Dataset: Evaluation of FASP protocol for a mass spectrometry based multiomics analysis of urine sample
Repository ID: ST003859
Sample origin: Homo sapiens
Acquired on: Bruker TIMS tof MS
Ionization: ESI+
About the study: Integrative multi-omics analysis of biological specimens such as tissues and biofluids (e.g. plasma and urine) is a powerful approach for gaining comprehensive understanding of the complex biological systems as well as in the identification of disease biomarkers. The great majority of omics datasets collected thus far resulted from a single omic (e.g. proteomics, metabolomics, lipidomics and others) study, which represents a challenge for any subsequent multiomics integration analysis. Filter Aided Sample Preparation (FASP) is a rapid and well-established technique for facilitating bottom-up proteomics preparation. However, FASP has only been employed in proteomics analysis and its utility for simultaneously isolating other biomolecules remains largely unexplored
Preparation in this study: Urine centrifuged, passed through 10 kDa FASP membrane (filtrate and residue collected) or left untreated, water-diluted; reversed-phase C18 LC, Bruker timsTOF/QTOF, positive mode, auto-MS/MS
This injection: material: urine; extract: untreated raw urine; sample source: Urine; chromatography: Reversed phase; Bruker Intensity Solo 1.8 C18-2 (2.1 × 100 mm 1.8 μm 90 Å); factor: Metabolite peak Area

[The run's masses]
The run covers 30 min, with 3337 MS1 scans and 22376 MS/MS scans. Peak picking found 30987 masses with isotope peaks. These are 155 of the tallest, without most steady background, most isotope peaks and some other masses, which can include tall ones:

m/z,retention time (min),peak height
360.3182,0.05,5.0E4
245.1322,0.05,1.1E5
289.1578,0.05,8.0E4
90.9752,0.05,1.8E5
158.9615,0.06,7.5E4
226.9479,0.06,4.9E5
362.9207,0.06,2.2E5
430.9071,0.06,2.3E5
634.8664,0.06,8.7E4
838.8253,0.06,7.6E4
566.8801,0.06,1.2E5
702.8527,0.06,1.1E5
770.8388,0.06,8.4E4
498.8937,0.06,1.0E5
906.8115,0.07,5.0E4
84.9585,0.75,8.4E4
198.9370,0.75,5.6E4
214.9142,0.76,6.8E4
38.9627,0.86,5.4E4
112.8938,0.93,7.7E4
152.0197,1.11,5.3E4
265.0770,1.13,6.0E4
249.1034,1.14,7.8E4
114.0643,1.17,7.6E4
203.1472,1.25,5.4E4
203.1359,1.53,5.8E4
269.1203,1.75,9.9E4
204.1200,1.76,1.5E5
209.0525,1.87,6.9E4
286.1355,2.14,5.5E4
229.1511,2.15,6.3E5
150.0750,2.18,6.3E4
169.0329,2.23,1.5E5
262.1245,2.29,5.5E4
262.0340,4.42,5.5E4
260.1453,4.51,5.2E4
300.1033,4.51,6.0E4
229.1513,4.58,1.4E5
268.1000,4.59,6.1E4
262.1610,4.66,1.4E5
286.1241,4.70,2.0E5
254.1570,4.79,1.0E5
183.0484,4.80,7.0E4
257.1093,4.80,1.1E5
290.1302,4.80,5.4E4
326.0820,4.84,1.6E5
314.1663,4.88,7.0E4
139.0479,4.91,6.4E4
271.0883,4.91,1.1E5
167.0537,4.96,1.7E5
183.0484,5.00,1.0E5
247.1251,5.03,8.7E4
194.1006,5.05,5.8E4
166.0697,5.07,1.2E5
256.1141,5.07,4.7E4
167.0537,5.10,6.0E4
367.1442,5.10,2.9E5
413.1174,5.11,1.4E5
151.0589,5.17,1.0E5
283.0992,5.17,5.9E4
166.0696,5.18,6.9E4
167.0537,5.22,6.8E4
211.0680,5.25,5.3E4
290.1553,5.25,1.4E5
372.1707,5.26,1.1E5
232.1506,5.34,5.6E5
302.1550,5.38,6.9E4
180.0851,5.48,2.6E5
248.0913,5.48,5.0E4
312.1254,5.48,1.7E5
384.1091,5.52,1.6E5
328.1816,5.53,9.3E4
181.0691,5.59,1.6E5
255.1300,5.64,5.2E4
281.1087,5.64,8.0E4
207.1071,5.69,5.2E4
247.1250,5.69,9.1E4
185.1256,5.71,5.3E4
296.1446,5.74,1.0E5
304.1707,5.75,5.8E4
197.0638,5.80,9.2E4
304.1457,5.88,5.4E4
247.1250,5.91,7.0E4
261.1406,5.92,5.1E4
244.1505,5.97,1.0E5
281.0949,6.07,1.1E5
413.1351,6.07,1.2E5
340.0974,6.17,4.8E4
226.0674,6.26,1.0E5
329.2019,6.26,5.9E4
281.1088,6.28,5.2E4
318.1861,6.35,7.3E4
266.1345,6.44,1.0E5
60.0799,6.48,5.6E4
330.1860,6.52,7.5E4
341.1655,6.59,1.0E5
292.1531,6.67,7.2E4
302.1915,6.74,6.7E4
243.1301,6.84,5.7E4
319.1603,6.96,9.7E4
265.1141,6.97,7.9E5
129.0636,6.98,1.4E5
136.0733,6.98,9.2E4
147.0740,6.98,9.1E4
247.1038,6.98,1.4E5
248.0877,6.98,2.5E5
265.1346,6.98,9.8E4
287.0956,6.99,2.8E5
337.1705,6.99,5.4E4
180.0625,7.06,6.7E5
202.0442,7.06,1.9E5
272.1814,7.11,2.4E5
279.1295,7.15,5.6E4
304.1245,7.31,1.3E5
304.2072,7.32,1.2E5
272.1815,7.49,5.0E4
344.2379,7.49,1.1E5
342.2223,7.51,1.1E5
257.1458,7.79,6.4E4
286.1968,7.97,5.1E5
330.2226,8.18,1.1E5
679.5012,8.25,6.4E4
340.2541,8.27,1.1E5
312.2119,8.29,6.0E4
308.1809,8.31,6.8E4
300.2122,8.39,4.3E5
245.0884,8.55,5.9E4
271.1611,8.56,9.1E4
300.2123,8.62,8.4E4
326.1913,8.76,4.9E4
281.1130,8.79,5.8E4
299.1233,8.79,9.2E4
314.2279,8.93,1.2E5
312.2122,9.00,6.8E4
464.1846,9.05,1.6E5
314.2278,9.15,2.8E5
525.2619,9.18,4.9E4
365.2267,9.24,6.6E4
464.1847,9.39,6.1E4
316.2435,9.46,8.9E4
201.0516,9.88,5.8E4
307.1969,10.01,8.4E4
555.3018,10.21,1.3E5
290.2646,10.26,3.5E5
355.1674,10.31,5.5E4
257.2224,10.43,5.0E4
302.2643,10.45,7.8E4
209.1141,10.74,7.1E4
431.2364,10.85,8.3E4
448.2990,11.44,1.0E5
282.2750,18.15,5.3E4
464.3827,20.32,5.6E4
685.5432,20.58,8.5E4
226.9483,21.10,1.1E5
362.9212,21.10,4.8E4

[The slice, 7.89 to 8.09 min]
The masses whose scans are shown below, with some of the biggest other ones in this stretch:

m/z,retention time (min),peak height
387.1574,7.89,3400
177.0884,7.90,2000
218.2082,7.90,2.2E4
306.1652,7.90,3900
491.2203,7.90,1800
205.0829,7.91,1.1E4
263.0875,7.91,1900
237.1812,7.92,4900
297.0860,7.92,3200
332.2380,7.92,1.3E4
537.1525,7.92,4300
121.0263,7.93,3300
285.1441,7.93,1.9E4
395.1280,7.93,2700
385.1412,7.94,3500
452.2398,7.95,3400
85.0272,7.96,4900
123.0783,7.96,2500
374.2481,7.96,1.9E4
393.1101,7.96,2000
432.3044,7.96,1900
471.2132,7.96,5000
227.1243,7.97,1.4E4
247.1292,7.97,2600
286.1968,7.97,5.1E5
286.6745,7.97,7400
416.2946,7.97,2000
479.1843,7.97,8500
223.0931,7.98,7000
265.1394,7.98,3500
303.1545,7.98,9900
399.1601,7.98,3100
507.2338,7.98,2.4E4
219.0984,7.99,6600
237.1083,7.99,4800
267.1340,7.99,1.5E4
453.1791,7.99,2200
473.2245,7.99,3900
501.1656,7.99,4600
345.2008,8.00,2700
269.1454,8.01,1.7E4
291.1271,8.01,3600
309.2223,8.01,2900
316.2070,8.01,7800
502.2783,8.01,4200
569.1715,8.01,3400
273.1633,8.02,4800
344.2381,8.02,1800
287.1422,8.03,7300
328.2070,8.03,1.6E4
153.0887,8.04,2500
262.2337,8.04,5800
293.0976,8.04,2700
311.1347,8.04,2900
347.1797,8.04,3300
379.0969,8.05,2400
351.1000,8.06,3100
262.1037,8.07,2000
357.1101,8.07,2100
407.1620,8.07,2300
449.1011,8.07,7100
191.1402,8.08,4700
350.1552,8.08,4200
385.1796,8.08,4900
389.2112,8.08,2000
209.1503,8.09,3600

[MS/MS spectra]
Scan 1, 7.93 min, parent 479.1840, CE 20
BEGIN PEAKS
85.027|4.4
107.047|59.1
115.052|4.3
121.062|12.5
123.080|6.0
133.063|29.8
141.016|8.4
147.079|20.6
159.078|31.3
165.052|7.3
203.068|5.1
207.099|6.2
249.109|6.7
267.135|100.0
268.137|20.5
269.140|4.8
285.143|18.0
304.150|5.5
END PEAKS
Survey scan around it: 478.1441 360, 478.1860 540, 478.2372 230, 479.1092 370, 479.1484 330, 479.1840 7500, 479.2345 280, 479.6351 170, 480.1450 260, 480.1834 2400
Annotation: C24H31O10+; most likely C24H30O10 as [M+H]+. No structure assigned. Confidence 0.92.
Possible structures for C24H30O10 [M+H]+ (probability): Enterodiol glucuronide, O=C(O)C1OC(Oc2cccc(CC(CO)C(CO)Cc3cccc(O)c3)c2)C(O)C(O)C1O, p=0.11 | other, p=0.89
Assigned peaks: m/z 85.027 C4H5O2+ | m/z 107.047 C7H7O+ | m/z 115.052 C9H7+ | m/z 123.080 C8H11O+ | m/z 133.063 C9H9O+ | m/z 141.016 C6H5O4+ | m/z 147.079 C10H11O+ | m/z 159.078 C11H11O+ | m/z 203.068 C12H11O3+ | m/z 207.099 C12H15O3+ | m/z 249.109 C14H17O4+ | m/z 267.135 C18H19O2+

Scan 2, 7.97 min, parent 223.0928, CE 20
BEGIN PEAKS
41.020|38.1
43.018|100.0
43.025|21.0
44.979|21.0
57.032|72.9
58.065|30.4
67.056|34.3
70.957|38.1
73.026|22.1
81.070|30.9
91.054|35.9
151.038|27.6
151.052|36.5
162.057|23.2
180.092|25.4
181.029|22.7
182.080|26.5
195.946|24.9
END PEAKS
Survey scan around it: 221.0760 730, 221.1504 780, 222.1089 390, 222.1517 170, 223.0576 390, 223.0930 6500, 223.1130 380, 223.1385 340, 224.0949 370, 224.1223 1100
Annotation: Ion formula probably C12H15O4+. A better scan would help confirm this.

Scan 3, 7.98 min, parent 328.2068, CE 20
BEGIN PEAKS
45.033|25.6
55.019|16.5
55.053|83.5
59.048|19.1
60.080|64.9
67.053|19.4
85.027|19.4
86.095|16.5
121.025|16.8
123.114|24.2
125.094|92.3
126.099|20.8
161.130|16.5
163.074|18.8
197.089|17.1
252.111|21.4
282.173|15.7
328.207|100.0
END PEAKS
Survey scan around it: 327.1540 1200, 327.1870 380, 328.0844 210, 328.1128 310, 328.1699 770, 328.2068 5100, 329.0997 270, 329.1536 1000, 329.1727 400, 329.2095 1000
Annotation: Ion formula C17H30NO5+; adduct and structure open. A better scan would help confirm this. Confidence 0.93.
Assigned peaks: m/z 45.033 C2H5O+ | m/z 55.019 C3H3O+ | m/z 55.053 C4H7+ | m/z 59.048 C3H7O+ | m/z 60.080 C3H10N+ | m/z 67.053 C5H7+ | m/z 85.027 C4H5O2+ | m/z 86.095 C5H12N+ | m/z 125.094 C8H13O+ | m/z 161.130 C12H17+ | m/z 163.074 C10H11O2+ | m/z 328.207 precursor

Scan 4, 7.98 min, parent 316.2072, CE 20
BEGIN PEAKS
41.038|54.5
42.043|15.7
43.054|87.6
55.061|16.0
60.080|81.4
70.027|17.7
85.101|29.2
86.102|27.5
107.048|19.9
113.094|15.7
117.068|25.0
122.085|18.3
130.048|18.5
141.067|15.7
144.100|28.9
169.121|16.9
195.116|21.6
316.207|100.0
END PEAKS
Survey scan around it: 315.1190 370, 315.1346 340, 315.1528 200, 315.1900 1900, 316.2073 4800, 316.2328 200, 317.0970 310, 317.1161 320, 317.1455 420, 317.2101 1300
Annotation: Ion formula probably C16H30NO5+. A better scan would help confirm this. Confidence 0.68.
Assigned peaks: m/z 41.038 C3H5+ | m/z 43.054 C3H7+ | m/z 60.080 C3H10N+ | m/z 70.027 C3H4NO+ | m/z 85.101 C6H13+ | m/z 107.048 C7H7O+ | m/z 113.094 C7H13O+ | m/z 117.068 C9H9+ | m/z 130.048 C5H8NO3+ | m/z 141.067 C11H9+ | m/z 144.100 C7H14NO2+ | m/z 169.121 C10H17O2+ | m/z 316.207 precursor

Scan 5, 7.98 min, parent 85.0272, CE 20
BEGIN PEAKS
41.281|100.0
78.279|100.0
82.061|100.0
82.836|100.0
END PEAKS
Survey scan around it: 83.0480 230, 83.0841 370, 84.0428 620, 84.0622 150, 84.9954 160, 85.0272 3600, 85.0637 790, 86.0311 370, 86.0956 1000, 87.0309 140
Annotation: Ion formula C4H5O2+; adduct and structure open. May be an in-source fragment. Much of the strong signal is not assigned to this ion.

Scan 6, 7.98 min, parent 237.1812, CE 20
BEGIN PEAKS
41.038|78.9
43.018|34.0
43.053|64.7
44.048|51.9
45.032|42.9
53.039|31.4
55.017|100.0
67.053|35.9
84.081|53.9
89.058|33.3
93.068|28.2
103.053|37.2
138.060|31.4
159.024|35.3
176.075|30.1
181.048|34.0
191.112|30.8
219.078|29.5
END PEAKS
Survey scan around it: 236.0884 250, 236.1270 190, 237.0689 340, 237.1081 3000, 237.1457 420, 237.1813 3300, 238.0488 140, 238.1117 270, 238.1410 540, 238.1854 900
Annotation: By mass alone: 89.058 C4H9O2+, 45.032 C2H5O+, 44.048 C2H6N+, 43.053 C3H7+, 43.018 C2H3O+, 41.038 C3H5+. The spectrum may be mixed.

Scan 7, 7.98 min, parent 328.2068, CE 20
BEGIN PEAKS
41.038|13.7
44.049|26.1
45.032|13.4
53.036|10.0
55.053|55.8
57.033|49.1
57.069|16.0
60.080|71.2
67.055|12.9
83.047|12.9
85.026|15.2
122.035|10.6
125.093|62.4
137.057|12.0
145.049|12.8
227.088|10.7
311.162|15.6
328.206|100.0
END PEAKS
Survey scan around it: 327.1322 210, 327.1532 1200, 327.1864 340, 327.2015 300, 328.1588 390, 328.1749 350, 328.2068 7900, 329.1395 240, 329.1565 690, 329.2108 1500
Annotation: By mass alone: 67.055 C5H7+, 60.080 C3H10N+, 57.069 C4H9+, 57.033 C3H5O+, 55.053 C4H7+, 45.032 C2H5O+, 44.049 C2H6N+, 41.038 C3H5+.

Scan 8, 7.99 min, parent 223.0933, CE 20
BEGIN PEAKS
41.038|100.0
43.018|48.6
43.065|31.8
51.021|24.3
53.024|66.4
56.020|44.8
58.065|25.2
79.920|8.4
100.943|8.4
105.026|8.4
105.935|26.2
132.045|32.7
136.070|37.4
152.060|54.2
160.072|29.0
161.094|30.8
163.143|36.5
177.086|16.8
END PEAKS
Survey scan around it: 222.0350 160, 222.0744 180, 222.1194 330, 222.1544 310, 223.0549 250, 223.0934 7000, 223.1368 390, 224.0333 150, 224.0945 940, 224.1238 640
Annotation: Ion formula probably C12H15O4+. A better scan would help confirm this.

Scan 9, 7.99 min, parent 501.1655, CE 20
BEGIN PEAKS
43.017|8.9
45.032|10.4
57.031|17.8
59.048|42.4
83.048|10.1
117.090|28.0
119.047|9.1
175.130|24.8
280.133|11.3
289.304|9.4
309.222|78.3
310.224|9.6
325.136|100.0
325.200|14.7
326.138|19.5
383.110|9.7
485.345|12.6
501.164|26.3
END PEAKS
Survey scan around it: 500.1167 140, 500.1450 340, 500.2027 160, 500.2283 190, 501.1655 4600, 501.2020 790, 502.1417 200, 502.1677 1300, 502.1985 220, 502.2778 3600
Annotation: Comes out with scan 1, and together they fit one molecule, C24H30O10, as [M+H]+ there and [M+Na]+ here. That would make the ion C24H30NaO10+.
Assigned peaks: m/z 43.017 C2H3O+ | m/z 45.032 C2H5O+ | m/z 59.048 C3H7O+ | m/z 117.090 C6H13O2+ | m/z 175.130 C9H19O3+ | m/z 325.136 C18H22NaO4+

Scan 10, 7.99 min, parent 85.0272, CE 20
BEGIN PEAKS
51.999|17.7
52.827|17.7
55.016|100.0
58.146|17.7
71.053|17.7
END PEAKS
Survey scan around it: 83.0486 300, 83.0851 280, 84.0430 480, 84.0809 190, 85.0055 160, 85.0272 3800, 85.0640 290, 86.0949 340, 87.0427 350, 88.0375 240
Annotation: Ion formula probably C4H5O2+. May be an in-source fragment. Confidence 0.82.
Assigned peaks: m/z 55.016 C3H3O+

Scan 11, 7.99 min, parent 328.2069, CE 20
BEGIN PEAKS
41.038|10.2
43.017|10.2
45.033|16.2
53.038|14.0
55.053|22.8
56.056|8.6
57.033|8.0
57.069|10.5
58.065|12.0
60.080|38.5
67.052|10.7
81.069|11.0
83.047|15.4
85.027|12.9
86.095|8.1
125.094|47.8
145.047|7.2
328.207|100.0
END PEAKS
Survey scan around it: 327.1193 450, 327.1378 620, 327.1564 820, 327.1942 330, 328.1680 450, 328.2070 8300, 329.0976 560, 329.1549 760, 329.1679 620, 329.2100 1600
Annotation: Ion formula C17H30NO5+; adduct and structure open. A better scan would help confirm this. Confidence 0.97.
Assigned peaks: m/z 41.038 C3H5+ | m/z 43.017 C2H3O+ | m/z 45.033 C2H5O+ | m/z 53.038 C4H5+ | m/z 55.053 C4H7+ | m/z 57.033 C3H5O+ | m/z 57.069 C4H9+ | m/z 58.065 C3H8N+ | m/z 60.080 C3H10N+ | m/z 67.052 C5H7+ | m/z 81.069 C6H9+ | m/z 83.047 C5H7O+ | m/z 85.027 C4H5O2+ | m/z 86.095 C5H12N+ | m/z 125.094 C8H13O+ | m/z 145.047 C6H9O4+ | m/z 328.207 precursor

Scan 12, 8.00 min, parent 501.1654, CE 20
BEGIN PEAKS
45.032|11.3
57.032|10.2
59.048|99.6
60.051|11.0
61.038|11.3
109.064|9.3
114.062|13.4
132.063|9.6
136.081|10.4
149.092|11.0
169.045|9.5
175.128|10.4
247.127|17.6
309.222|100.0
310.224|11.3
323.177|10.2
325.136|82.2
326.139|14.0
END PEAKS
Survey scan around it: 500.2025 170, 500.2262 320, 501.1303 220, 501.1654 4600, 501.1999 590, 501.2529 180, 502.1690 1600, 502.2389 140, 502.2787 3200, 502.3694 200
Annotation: Elutes with scan 1, and together they fit one molecule, C24H30O10, as [M+H]+ there and [M+Na]+ here. So this ion is probably C24H30NaO10+.
Assigned peaks: m/z 45.032 C2H5O+ | m/z 57.032 C3H5O+ | m/z 59.048 C3H7O+ | m/z 109.064 C7H9O+ | m/z 149.092 C8H14NaO+ | m/z 169.045 C6H10NaO4+ | m/z 247.127 C13H20NaO3+ | m/z 325.136 C18H22NaO4+

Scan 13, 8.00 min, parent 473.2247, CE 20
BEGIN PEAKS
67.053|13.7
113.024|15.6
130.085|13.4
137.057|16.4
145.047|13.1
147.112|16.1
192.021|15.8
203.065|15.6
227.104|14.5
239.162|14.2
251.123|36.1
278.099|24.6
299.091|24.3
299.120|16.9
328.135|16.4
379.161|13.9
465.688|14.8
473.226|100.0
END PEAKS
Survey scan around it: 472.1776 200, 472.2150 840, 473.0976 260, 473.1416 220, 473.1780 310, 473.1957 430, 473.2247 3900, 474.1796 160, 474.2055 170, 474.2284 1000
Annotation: By mass alone: 113.024 C5H5O3+.

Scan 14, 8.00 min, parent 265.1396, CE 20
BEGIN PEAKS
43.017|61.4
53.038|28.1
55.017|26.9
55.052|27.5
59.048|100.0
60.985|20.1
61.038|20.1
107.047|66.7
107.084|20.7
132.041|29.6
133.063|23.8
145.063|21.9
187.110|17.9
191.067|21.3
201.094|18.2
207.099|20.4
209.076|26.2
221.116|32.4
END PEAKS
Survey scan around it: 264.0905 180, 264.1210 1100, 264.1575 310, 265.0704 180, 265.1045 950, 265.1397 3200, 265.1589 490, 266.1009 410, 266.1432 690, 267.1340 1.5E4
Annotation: C15H21O4+; most likely C15H20O4 as [M+H]+. No structure assigned. A better scan would help confirm this. Confidence 0.87.
Assigned peaks: m/z 43.017 C2H3O+ | m/z 53.038 C4H5+ | m/z 55.017 C3H3O+ | m/z 55.052 C4H7+ | m/z 59.048 C3H7O+ | m/z 107.084 C8H11+ | m/z 133.063 C9H9O+ | m/z 145.063 C10H9O+ | m/z 187.110 C13H15O+ | m/z 191.067 C11H11O3+ | m/z 207.099 C12H15O3+ | m/z 221.116 C13H17O3+

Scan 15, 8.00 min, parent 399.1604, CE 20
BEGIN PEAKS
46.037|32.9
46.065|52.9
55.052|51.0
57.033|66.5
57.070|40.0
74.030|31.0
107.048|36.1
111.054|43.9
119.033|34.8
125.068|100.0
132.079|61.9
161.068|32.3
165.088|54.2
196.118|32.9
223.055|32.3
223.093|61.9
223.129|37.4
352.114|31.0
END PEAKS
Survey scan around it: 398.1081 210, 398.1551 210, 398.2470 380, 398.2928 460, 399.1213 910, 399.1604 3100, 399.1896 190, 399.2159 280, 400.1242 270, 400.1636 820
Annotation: Formula candidates: C14H27N2O11+ 0.08. Mass differences fit C6H8O6 to 223.129. By mass alone: 57.070 C4H9+, 57.033 C3H5O+, 55.052 C4H7+, 46.065 C2H8N+.

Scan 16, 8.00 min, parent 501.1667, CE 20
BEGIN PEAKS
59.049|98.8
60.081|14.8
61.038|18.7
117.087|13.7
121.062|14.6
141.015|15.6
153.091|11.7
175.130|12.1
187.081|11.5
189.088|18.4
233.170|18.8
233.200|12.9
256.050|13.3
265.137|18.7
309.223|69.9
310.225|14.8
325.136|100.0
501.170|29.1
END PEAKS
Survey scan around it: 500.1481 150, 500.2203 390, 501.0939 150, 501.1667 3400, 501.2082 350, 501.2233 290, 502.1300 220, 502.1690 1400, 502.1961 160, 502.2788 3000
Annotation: Comes out with scan 1, and the two masses fit one molecule, C24H30O10, as [M+H]+ there and [M+Na]+ here. So this ion is probably C24H30NaO10+.
Assigned peaks: m/z 59.049 C3H7O+ | m/z 121.062 C6H10NaO+ | m/z 141.015 C4H6NaO4+ | m/z 153.091 C9H13O2+ | m/z 265.137 C13H22NaO4+ | m/z 325.136 C18H22NaO4+ | m/z 501.170 precursor

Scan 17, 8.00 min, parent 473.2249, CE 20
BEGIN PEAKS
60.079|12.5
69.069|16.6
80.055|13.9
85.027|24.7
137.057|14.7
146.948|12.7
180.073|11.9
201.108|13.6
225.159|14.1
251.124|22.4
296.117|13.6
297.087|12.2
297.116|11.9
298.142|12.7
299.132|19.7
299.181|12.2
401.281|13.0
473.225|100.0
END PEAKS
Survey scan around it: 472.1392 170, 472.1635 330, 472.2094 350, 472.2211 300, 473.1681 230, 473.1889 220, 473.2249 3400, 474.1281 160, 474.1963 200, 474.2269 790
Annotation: By mass alone: 69.069 C5H9+, 60.079 C3H10N+.

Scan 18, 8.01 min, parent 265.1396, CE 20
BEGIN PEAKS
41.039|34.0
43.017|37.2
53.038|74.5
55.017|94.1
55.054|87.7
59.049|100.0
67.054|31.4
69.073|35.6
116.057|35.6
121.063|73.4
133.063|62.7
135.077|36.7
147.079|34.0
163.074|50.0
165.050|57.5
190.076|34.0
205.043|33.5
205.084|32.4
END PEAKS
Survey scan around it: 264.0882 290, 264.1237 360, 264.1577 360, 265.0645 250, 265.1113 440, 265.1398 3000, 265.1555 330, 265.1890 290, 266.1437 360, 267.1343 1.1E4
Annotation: Ion formula C15H21O4+; adduct and structure open. A better scan would help confirm this. Confidence 0.96.
Assigned peaks: m/z 41.039 C3H5+ | m/z 43.017 C2H3O+ | m/z 53.038 C4H5+ | m/z 55.017 C3H3O+ | m/z 55.054 C4H7+ | m/z 59.049 C3H7O+ | m/z 67.054 C5H7+ | m/z 121.063 C8H9O+ | m/z 133.063 C9H9O+ | m/z 147.079 C10H11O+ | m/z 163.074 C10H11O2+ | m/z 205.084 C12H13O3+

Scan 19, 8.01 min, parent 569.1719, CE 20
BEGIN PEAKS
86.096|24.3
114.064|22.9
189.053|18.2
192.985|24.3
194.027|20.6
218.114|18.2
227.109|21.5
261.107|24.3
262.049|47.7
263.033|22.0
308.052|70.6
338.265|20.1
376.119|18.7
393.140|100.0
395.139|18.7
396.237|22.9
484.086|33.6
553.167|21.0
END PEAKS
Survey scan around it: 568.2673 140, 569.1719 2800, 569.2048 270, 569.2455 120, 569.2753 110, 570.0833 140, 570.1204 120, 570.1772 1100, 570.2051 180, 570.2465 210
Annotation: Mass differences fit C6H8O6 to 393.140. By mass alone: 86.096 C5H12N+.

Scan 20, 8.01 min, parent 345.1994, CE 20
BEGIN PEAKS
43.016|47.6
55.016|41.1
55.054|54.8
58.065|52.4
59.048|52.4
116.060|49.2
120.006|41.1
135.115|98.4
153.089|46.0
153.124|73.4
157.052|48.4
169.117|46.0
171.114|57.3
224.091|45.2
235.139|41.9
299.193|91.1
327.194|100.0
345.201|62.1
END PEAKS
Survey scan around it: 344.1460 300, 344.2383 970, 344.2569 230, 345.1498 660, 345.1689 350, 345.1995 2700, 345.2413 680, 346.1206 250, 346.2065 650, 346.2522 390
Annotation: Ion formula probably C21H29O4+. A better scan would help confirm this.

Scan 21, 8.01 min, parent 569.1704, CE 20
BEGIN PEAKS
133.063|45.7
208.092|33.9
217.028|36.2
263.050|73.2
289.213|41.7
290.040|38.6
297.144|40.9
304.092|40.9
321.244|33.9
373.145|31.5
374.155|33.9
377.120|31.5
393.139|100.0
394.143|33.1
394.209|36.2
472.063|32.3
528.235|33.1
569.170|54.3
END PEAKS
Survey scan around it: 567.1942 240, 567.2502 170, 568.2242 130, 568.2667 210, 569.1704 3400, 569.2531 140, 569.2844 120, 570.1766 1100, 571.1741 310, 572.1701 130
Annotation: Mass differences fit C6H8O6 to 393.139.

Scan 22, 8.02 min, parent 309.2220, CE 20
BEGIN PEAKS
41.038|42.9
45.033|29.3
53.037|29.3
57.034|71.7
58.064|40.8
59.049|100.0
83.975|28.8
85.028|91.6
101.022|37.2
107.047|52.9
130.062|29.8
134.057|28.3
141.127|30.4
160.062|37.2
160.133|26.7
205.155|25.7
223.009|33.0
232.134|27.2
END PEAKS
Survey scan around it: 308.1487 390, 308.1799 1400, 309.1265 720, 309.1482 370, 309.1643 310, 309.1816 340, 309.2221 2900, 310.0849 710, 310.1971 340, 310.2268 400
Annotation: By mass alone: 59.049 C3H7O+, 58.064 C3H8N+, 57.034 C3H5O+, 45.033 C2H5O+, 41.038 C3H5+.

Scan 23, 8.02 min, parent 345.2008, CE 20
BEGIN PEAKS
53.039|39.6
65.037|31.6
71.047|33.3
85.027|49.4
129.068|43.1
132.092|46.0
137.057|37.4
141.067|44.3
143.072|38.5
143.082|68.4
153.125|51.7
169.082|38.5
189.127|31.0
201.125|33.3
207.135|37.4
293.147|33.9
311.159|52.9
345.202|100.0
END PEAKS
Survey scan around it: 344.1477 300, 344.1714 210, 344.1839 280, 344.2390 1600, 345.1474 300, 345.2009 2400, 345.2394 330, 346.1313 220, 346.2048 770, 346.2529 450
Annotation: Ion formula C21H29O4+; adduct and structure open. A better scan would help confirm this. Confidence 0.93.
Possible structures for C21H28O4 [M+H]+ (probability): Formebolone, CC12C=C(C=O)C(=O)C=C1CCC1C2C(O)CC2(C)C1CCC2(C)O, p=0.37 | other, p=0.63
Assigned peaks: m/z 53.039 C4H5+ | m/z 65.037 C5H5+ | m/z 71.047 C4H7O+ | m/z 85.027 C4H5O2+ | m/z 129.068 C10H9+ | m/z 141.067 C11H9+ | m/z 189.127 C13H17O+ | m/z 201.125 C14H17O+ | m/z 207.135 C13H19O2+ | m/z 311.159 C20H23O3+ | m/z 345.202 precursor

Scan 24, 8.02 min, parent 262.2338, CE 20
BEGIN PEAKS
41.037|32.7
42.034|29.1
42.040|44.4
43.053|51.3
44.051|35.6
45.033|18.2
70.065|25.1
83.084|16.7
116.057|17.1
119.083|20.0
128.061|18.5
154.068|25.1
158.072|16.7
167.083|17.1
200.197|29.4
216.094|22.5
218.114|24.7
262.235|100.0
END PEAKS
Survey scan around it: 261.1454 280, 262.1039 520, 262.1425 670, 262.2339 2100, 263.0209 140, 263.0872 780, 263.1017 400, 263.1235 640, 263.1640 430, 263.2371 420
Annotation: Ion formula probably C14H32NO3+. A better scan would help confirm this. Much of the strong signal is not assigned to this ion.

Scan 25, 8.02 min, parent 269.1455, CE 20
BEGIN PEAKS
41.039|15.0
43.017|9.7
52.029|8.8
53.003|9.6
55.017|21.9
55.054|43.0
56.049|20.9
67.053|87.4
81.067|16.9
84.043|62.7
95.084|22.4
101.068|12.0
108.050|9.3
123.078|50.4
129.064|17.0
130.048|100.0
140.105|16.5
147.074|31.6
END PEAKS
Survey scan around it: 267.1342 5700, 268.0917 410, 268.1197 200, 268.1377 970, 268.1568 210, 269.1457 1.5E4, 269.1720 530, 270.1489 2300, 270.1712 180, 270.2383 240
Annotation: C13H21N2O4+; most likely C13H20N2O4 as [M+H]+. No structure assigned. Confidence 0.84. Class: Carboxylic acids and derivatives.
Assigned peaks: m/z 41.039 C3H5+ | m/z 43.017 C2H3O+ | m/z 53.003 C3HO+ | m/z 55.017 C3H3O+ | m/z 55.054 C4H7+ | m/z 56.049 C3H6N+ | m/z 67.053 C5H7+ | m/z 84.043 C4H6NO+ | m/z 95.084 C7H11+ | m/z 123.078 C8H11O+ | m/z 129.064 C5H9N2O2+ | m/z 130.048 C5H8NO3+ | m/z 140.105 C8H14NO+ | m/z 147.074 C5H11N2O3+

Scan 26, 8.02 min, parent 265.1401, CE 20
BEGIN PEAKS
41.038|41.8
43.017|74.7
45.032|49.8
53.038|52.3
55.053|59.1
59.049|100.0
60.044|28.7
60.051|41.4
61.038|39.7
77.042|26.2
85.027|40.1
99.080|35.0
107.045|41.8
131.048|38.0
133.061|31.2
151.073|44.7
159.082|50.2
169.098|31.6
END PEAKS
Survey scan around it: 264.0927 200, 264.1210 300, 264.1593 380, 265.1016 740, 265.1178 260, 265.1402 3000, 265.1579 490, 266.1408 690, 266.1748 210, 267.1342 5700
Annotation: C15H21O4+; most likely C15H20O4 as [M+H]+. No structure assigned. A better scan would help confirm this. Confidence 0.88.
Assigned peaks: m/z 41.038 C3H5+ | m/z 43.017 C2H3O+ | m/z 45.032 C2H5O+ | m/z 53.038 C4H5+ | m/z 55.053 C4H7+ | m/z 59.049 C3H7O+ | m/z 85.027 C4H5O2+ | m/z 99.080 C6H11O+ | m/z 131.048 C9H7O+ | m/z 151.073 C9H11O2+

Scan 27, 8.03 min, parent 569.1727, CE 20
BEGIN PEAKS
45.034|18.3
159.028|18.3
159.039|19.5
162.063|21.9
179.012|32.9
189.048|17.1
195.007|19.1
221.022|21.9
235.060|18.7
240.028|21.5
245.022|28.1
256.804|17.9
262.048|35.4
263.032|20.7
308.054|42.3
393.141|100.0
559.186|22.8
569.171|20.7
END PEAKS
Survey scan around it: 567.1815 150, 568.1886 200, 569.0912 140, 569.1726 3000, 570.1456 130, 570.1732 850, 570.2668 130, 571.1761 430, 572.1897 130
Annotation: Mass differences fit C6H8O6 to 393.141. By mass alone: 45.034 C2H5O+.

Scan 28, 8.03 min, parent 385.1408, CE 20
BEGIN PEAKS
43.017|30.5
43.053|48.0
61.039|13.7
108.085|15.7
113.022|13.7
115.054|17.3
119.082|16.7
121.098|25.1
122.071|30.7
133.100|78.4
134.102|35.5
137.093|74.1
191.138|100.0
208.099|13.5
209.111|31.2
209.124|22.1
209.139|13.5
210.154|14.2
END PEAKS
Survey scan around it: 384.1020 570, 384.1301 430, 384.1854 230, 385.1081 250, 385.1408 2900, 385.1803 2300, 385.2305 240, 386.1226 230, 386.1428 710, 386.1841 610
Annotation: Ion formula probably C20H26KO5+. Another ion of the same compound would help confirm this. Much of the strong signal is not assigned to this ion. The spectrum may be mixed.

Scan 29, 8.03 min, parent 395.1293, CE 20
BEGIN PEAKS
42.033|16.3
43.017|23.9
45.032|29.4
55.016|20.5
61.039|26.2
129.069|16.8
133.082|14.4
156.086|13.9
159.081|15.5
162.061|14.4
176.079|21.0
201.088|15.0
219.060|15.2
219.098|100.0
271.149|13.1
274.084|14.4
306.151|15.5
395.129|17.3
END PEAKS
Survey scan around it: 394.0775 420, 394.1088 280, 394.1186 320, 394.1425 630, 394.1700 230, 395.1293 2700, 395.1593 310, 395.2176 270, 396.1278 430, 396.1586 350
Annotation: Mass differences fit C6H8O6 to 219.098. By mass alone: 55.016 C3H3O+, 45.032 C2H5O+, 43.017 C2H3O+, 42.033 C2H4N+.

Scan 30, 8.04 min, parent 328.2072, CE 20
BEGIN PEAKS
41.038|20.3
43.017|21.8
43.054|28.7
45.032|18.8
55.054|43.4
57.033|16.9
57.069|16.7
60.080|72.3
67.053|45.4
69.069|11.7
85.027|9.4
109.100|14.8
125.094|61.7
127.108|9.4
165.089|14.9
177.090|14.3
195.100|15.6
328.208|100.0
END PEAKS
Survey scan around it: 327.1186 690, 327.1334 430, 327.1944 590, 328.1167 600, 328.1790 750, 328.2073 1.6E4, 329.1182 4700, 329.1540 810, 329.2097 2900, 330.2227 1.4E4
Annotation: Ion formula C17H30NO5+; adduct and structure open. A better scan would help confirm this. Confidence 0.97.
Assigned peaks: m/z 41.038 C3H5+ | m/z 43.017 C2H3O+ | m/z 43.054 C3H7+ | m/z 45.032 C2H5O+ | m/z 55.054 C4H7+ | m/z 57.033 C3H5O+ | m/z 57.069 C4H9+ | m/z 60.080 C3H10N+ | m/z 67.053 C5H7+ | m/z 69.069 C5H9+ | m/z 85.027 C4H5O2+ | m/z 109.100 C8H13+ | m/z 125.094 C8H13O+ | m/z 165.089 C10H13O2+ | m/z 177.090 C11H13O2+ | m/z 195.100 C11H15O3+ | m/z 328.208 precursor

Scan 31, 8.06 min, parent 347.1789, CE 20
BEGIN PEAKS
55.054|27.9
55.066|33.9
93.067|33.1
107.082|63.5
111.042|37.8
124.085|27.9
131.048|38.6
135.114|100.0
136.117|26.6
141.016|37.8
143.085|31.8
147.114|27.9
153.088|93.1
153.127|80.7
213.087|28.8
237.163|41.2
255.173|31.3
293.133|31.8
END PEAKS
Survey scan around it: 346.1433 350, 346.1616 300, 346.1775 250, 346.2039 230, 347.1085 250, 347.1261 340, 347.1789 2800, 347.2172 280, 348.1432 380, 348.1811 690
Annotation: Ion formula probably C20H27O5+. A better scan would help confirm this. Much of the strong signal is not assigned to this ion.

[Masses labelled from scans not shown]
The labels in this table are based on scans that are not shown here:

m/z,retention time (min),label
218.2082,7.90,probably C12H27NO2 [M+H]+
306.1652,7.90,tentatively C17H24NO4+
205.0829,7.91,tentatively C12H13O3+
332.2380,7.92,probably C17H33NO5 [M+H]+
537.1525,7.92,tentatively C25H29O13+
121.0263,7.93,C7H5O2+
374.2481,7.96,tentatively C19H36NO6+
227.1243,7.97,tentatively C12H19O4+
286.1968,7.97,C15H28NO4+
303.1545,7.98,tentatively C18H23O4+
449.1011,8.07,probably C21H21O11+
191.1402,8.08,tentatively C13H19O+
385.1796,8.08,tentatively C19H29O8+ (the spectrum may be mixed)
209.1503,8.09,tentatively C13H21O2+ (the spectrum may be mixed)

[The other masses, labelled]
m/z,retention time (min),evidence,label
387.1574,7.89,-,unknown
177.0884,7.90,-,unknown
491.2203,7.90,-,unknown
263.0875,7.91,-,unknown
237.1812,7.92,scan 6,unknown
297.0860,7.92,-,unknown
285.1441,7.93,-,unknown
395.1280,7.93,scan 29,unknown
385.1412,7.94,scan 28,tentatively C20H26KO5+ (the spectrum may be mixed)
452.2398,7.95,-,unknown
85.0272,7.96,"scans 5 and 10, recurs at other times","probably C4H5O2+ (the spectrum may be mixed) (perhaps background, or a peak's tail)"
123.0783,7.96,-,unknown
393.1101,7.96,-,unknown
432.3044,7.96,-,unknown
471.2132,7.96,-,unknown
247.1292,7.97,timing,probably [M+H-H2O]+ of the molecule that gives 265.1394 (C15H20O4)
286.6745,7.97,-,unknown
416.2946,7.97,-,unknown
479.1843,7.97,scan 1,probably C24H30O10 [M+H]+
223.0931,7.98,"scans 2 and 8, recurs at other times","tentatively C12H15O4+ (perhaps background, or a peak's tail)"
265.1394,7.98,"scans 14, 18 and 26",probably C15H20O4 [M+H]+
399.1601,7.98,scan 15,unknown
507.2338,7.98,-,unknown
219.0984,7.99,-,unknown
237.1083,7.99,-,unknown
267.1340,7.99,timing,probably an in-source fragment of the molecule that gives 479.1843 (C24H30O10)
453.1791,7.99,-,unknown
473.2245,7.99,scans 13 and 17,unknown
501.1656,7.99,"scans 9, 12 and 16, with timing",probably [M+Na]+ of the molecule that gives 479.1843 (C24H30O10)
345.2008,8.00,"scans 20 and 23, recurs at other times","tentatively C21H29O4+ (perhaps background, or a peak's tail)"
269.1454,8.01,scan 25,probably C13H20N2O4 [M+H]+
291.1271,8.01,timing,probably [M+Na]+ of the molecule that gives 269.1454 (C13H20N2O4)
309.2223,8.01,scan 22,unknown
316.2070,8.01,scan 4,tentatively C16H30NO5+
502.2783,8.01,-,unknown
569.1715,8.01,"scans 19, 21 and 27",unknown
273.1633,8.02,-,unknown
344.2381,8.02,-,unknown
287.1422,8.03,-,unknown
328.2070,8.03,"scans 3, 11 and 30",probably C17H30NO5+
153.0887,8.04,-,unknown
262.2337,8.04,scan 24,tentatively C14H32NO3+ (the spectrum may be mixed)
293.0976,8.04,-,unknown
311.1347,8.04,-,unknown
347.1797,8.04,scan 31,tentatively C20H27O5+ (the spectrum may be mixed)
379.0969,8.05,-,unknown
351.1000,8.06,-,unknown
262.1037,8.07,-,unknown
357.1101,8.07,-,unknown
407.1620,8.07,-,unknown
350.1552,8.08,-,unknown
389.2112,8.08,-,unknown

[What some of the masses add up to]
- At 7.97 min, 3 masses probably come from one molecule, C24H30O10: 479.1843 [M+H]+, 501.1656 [M+Na]+ and 267.1340 fragment.
- At 7.98 min, 2 masses probably come from one molecule, C15H20O4: 265.1394 [M+H]+ and 247.1292 [M+H-H2O]+.
- At 8.01 min, 2 masses probably come from one molecule, C13H20N2O4: 269.1454 [M+H]+ and 291.1271 [M+Na]+.